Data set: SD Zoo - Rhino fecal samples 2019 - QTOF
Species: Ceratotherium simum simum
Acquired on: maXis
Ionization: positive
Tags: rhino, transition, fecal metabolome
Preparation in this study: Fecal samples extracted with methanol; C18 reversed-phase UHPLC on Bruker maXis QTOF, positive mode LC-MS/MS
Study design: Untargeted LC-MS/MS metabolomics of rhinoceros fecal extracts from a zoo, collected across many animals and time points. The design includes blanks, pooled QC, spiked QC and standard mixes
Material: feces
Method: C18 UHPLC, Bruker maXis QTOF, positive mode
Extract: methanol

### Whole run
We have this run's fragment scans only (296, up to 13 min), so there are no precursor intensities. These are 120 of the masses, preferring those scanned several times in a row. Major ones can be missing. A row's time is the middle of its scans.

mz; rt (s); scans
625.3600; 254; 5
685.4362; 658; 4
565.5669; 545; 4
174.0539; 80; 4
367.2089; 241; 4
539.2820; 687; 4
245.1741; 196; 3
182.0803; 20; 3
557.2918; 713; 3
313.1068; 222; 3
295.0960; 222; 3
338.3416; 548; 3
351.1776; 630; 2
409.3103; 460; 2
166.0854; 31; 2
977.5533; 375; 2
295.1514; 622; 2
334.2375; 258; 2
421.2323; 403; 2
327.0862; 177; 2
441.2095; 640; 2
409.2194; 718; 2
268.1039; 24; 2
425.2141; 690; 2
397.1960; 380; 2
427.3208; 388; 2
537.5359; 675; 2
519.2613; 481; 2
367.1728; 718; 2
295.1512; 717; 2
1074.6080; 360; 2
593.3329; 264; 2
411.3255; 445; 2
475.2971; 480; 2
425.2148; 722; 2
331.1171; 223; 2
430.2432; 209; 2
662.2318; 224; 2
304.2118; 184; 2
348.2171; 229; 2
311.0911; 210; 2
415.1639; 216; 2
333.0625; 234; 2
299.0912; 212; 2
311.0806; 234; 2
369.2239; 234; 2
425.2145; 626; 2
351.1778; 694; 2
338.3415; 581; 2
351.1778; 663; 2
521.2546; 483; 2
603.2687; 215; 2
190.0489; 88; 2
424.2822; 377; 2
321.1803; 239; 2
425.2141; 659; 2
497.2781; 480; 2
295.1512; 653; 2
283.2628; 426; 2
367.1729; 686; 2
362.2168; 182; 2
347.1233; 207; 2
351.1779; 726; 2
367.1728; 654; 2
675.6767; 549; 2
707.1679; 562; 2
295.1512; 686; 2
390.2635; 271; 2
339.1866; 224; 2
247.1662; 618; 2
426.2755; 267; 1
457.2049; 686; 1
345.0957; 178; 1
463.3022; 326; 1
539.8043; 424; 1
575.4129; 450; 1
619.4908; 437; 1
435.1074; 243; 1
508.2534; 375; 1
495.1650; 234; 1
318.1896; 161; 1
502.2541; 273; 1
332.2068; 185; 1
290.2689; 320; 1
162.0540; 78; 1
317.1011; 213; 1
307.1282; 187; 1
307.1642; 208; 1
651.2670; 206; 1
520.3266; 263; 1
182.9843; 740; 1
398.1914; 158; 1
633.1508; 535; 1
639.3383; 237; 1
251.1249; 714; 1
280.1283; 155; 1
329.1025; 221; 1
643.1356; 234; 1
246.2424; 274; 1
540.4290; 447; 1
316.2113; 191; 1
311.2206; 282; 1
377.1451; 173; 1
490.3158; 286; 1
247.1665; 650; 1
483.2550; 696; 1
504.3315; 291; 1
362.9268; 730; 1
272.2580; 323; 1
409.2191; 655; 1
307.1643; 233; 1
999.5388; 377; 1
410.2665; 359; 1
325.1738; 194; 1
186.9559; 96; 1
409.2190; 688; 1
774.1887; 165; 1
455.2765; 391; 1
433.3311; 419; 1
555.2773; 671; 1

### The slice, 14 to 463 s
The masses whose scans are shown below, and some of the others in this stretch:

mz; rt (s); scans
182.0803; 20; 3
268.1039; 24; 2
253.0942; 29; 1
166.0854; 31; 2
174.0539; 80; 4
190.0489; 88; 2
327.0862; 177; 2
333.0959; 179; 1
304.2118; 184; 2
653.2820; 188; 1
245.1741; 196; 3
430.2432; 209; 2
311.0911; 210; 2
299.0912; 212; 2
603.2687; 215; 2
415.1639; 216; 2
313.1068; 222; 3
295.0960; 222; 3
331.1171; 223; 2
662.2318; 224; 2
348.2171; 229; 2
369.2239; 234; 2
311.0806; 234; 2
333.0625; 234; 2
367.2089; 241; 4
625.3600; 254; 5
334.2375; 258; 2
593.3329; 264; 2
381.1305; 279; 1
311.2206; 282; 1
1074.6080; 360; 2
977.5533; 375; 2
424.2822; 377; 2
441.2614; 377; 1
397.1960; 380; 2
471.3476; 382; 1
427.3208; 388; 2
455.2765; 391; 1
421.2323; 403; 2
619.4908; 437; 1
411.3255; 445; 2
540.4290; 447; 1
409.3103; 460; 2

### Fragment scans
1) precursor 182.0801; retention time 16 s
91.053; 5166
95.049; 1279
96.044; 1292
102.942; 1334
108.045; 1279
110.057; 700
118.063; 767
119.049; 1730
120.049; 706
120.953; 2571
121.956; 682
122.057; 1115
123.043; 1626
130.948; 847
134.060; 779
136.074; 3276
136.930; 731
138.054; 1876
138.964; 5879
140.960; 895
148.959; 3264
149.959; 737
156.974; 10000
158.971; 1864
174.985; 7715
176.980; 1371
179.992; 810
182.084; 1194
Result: Ion C9H12NO3+, likely [M+H]+ of C9H11NO3; structure open. Some main peaks are unassigned, so the spectrum may be mixed.

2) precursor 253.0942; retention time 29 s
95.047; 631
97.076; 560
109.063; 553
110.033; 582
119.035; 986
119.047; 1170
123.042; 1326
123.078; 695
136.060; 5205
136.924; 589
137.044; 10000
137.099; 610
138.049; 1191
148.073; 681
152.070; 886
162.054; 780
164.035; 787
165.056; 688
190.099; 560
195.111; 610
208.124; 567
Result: Ion C10H13N4O4+, likely [M+H]+ of C10H12N4O4; structure open. A better scan would help confirm this.
Chance of each structure for C10H12N4O4 [M+H]+: Deoxyinosine, O=c1[nH]cnc2c1ncn2C1CC(O)C(CO)O1 0.13 | something else 0.87
Annotated peaks: 97.076: C5H9N2+ | 110.033: C4H4N3O+ | 119.047: C8H7O+ | 136.060: C4H10NO4+ | 137.044: C5H5N4O+ | 152.070: C8H10NO2+ | 162.054: C9H8NO2+

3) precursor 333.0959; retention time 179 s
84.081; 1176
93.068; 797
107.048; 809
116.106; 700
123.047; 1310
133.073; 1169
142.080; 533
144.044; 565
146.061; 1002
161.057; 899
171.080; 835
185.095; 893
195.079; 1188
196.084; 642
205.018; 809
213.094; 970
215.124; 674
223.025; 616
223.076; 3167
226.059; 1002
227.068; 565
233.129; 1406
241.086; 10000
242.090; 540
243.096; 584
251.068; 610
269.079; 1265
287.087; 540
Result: Losses from the precursor: CH2O2 + H2O to 269.079. Small ions: 84.081 C5H10N+.

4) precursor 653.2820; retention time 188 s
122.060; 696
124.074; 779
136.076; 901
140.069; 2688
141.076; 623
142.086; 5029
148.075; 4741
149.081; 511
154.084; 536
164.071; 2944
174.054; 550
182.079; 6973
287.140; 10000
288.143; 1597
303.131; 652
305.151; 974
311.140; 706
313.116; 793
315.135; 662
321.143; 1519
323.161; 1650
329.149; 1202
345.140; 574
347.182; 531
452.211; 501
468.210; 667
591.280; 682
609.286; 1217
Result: Ion formula probably C33H41N4O10+.
Annotated peaks: 122.060: C7H8NO+ | 124.074: C7H10NO+ | 136.076: C8H10NO+ | 140.069: C7H10NO2+ | 141.076: C5H9N4O+ | 142.086: C7H12NO2+ | 148.075: C9H10NO+ | 174.054: C10H8NO2+ | 182.079: C9H12NO3+ | 287.140: C21H19O+ | 303.131: C16H19N2O4+ | 305.151: C21H21O2+ | 313.116: C17H17N2O4+ | 321.143: C16H21N2O5+ | 323.161: C21H23O3+ | 591.280: C32H39N4O7+ | 609.286: C32H41N4O8+

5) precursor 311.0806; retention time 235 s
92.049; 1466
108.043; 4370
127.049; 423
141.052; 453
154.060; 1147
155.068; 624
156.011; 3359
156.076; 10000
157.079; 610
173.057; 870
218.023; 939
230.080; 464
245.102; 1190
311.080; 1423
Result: [M+H]+ of C12H14N4O4S, probably Sulfadimethoxine, COc1cc(NS(=O)(=O)c2ccc(N)cc2)nc(OC)n1.
Chance of each structure for C12H14N4O4S [M+H]+: Sulfadimethoxine, COc1cc(NS(=O)(=O)c2ccc(N)cc2)nc(OC)n1 0.79 | sulphamoprine, COc1cc(OC)nc(NS(=O)(=O)c2ccc(N)cc2)n1 0.09 | Sulfadoxine, COc1ncnc(NS(=O)(=O)c2ccc(N)cc2)c1OC 0.05 | something else 0.07
Annotated peaks: 92.049: C6H6N+ from *c1ccc(N)cc1 | 108.043: C6H6NO+ | 127.049: C5H7N2O2+ | 154.060: C6H8N3O2+ from *Nc1cc(OC)nc(OC)n1 | 156.011: C6H6NO2S+ from *S(=O)(=O)c1ccc(N)cc1 | 156.076: C6H10N3O2+ from *Nc1cc(OC)nc(OC)n1 | 218.023: C6H8N3O4S+ from *S(=O)(=O)Nc1cc(OC)nc(OC)n1 | 245.102: C12H13N4O2+ | 311.080: precursor

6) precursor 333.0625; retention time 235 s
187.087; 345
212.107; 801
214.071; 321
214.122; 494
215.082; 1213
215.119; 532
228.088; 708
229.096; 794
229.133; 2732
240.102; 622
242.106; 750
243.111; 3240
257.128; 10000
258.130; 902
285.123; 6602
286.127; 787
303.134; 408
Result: Appears at about the same time as scan 5, and together they fit one molecule, C12H14N4O4S, as [M+H]+ there and [M+Na]+ here. So this ion is probably C12H14N4NaO4S+.

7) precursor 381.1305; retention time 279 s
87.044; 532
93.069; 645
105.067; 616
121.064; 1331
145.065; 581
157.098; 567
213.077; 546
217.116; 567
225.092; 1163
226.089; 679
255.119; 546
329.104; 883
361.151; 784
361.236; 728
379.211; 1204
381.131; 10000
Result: Ion formula probably C20H22NaO6+. A better scan would help confirm this.

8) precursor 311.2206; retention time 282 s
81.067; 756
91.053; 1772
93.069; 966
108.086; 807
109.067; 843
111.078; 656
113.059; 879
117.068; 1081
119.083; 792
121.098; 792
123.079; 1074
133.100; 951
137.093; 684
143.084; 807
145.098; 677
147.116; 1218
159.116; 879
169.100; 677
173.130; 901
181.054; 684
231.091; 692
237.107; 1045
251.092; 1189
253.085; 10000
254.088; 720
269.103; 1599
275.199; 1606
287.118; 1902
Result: Ion formula probably C18H31O4+. A better scan would help confirm this. Some main peaks are unassigned, so the spectrum may be mixed.

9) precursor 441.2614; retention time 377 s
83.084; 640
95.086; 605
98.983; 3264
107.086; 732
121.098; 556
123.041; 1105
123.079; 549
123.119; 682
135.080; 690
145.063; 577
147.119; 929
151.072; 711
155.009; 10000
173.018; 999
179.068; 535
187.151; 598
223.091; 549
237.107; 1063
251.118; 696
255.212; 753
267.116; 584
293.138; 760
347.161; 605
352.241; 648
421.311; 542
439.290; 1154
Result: Ion formula probably C25H38NaO5+.
Annotated peaks: 83.084: C6H11+ | 95.086: C7H11+ | 107.086: C8H11+ | 123.041: C5H8NaO2+ | 123.079: C8H11O+ | 135.080: C9H11O+ | 145.063: C10H9O+ | 151.072: C7H12NaO2+ | 179.068: C10H11O3+ | 223.091: C10H16NaO4+ | 237.107: C11H18NaO4+ | 293.138: C16H21O5+

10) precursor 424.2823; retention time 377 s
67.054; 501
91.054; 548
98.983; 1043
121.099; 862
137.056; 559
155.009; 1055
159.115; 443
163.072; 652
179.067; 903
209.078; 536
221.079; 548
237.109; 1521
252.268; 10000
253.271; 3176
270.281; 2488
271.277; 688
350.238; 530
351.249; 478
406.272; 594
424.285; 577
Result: Tentatively the lipid LPE O-15:1 (C20H42NO6P, [M+H]+).
Annotated peaks: 67.054: C5H7+ | 91.054: C7H7+ | 98.983: H4O4P+ | 121.099: C9H13+ | 155.009: C3H8O5P+ | 159.115: C12H15+ | 252.268: C17H34N+

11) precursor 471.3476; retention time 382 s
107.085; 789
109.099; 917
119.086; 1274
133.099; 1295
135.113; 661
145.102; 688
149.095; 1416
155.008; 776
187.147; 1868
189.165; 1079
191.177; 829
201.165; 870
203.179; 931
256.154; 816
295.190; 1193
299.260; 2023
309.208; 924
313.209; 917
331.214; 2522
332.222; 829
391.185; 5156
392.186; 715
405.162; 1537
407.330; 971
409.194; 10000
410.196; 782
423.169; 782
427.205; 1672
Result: Ion formula probably C30H47O4+. Some main peaks are unassigned, so the spectrum may be mixed.

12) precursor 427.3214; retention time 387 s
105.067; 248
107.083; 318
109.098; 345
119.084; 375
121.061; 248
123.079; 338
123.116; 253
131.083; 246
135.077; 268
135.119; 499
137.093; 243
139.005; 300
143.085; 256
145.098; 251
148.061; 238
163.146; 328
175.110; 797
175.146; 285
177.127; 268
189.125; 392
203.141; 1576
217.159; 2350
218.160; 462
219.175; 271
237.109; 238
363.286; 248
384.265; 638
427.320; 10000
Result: Ion C28H43O3+, likely [M+H]+ of C28H42O3; structure open.

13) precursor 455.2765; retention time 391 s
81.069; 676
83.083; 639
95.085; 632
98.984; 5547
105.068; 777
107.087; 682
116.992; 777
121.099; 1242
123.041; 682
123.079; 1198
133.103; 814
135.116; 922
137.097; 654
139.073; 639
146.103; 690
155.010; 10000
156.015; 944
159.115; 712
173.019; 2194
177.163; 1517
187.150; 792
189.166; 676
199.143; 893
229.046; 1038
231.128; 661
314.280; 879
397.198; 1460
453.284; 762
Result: Ion formula probably C21H44O8P+.
Chance of each structure for C21H43O8P [M+H]+: CCCCCCCCCCCCCC(=O)OCC(O)COP(=O)(O)OCC(O)CC 0.14 | something else 0.86
Annotated peaks: 81.069: C6H9+ | 95.085: C7H11+ | 98.984: H4O4P+ | 105.068: C8H9+ | 121.099: C9H13+ | 123.079: C8H11O+ | 135.116: C10H15+ | 155.010: C3H8O5P+ | 159.115: C12H15+ | 173.019: C3H10O6P+ | 177.163: C13H21+ | 229.046: C6H14O7P+ | 397.198: C17H34O8P+

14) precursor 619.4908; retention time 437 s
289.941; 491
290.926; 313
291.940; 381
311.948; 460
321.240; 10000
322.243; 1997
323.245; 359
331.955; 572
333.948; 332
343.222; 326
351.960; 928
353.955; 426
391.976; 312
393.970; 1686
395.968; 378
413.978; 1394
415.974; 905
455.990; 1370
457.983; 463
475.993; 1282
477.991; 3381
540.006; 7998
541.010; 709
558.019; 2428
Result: Ion formula C36H68NaO6+; adduct and structure open. Some main peaks are unassigned, so the spectrum may be mixed.

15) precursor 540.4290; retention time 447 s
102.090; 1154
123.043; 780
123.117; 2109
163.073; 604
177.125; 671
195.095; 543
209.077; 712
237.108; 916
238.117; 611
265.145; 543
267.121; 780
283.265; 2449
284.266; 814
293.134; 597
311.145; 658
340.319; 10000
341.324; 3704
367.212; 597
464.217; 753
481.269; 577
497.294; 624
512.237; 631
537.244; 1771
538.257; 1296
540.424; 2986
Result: Ion C31H58NO6+, likely [M+H]+ of C31H57NO6; structure open. Class: Fatty Acyls.
Chance of each structure for C31H57NO6 [M+H]+: CCCCCCCCCCCCCCCC(=O)OCCN1C(C)(C)CC(OC(=O)CCC(=O)O)CC1(C)C (in silico) 0.23 | something else 0.77
Annotated peaks: 102.090: C5H12NO+ | 123.043: C7H7O2+ | 123.117: C9H15+ | 177.125: C12H17O+ | 267.121: C14H19O5+ | 293.134: C16H21O5+ | 340.319: C21H42NO2+ | 540.424: precursor

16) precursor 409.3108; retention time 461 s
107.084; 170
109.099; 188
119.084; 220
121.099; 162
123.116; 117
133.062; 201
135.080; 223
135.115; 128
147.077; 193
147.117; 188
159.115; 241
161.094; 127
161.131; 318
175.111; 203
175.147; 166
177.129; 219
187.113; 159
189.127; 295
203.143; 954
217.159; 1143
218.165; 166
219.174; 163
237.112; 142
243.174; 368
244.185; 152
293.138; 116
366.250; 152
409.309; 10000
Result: Ion C28H41O2+, likely [M+H]+ of C28H40O2; structure open.
Chance of each structure for C28H40O2 [M+H]+: CC1CC(=O)CC2(C)C1CCC1(C)C2CC=C2C3=C(CCC(C)(C)C3=O)CCC21C 0.25 | CC1(C)CC(=O)C2=C(C1)C1=CCC3C(C)(CCC4C(C)(C)C(=O)CCC43C)C1CC2 0.13 | something else 0.62
Annotated peaks: 107.084: C8H11+ | 119.084: C9H11+ | 123.116: C9H15+ | 133.062: C9H9O+ | 135.080: C9H11O+ | 135.115: C10H15+ | 147.117: C11H15+ | 159.115: C12H15+ | 161.094: C11H13O+ | 161.131: C12H17+ | 175.111: C12H15O+ | 175.147: C13H19+ | 189.127: C13H17O+ | 203.143: C14H19O+ | 219.174: C15H23O+ | 243.174: C17H23O+ | 409.309: precursor

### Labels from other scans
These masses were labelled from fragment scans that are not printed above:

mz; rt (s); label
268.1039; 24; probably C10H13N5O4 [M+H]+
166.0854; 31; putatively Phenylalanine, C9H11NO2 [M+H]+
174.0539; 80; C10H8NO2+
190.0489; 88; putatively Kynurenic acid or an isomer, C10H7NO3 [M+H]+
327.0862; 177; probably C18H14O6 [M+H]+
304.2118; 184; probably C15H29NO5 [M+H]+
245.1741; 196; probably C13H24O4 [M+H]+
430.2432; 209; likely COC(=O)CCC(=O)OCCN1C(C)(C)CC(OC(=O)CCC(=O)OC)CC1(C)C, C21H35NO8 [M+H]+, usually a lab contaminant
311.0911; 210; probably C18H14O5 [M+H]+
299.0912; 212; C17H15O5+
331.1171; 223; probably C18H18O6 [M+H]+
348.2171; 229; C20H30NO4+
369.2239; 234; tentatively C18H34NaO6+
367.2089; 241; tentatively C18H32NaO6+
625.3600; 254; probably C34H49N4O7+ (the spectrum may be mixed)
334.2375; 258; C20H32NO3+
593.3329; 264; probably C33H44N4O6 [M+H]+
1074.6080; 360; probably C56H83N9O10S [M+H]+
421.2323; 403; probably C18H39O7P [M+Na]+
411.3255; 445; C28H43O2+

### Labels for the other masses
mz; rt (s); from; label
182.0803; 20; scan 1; probably C9H11NO3 [M+H]+ (the spectrum may be mixed)
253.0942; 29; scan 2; probably C10H12N4O4 [M+H]+
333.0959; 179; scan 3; unassigned
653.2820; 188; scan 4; tentatively C33H41N4O10+
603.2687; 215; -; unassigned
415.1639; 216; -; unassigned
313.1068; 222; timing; probably [M+H-H2O]+ of the molecule that gives 331.1171 (C18H18O6)
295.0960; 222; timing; probably [M+H-2H2O]+ of the molecule that gives 331.1171 (C18H18O6)
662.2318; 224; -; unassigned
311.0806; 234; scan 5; likely Sulfadimethoxine, C12H14N4O4S [M+H]+, often an added standard
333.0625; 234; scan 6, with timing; probably [M+Na]+ of the molecule that gives 311.0806 (likely Sulfadimethoxine), often an added standard
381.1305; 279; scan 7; tentatively C20H22NaO6+
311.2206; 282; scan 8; tentatively C18H31O4+ (the spectrum may be mixed)
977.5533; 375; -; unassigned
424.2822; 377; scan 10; tentatively LPE O-15:1, C20H42NO6P [M+H]+
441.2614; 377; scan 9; tentatively C25H38NaO5+
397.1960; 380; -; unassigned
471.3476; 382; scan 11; tentatively C30H47O4+ (the spectrum may be mixed)
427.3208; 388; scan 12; probably C28H42O3 [M+H]+
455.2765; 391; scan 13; tentatively C21H44O8P+
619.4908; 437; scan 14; probably C36H68NaO6+ (the spectrum may be mixed)
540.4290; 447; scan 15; probably C31H57NO6 [M+H]+
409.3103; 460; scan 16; probably C28H40O2 [M+H]+

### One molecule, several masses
- At 223 s, 3 masses probably come from one molecule, C18H18O6: 331.1171 [M+H]+, 313.1068 [M+H-H2O]+ and 295.0960 [M+H-2H2O]+.
- At 234 s, 2 masses probably come from one molecule, likely Sulfadimethoxine (C12H14N4O4S), often an added standard: 311.0806 [M+H]+ and 333.0625 [M+Na]+.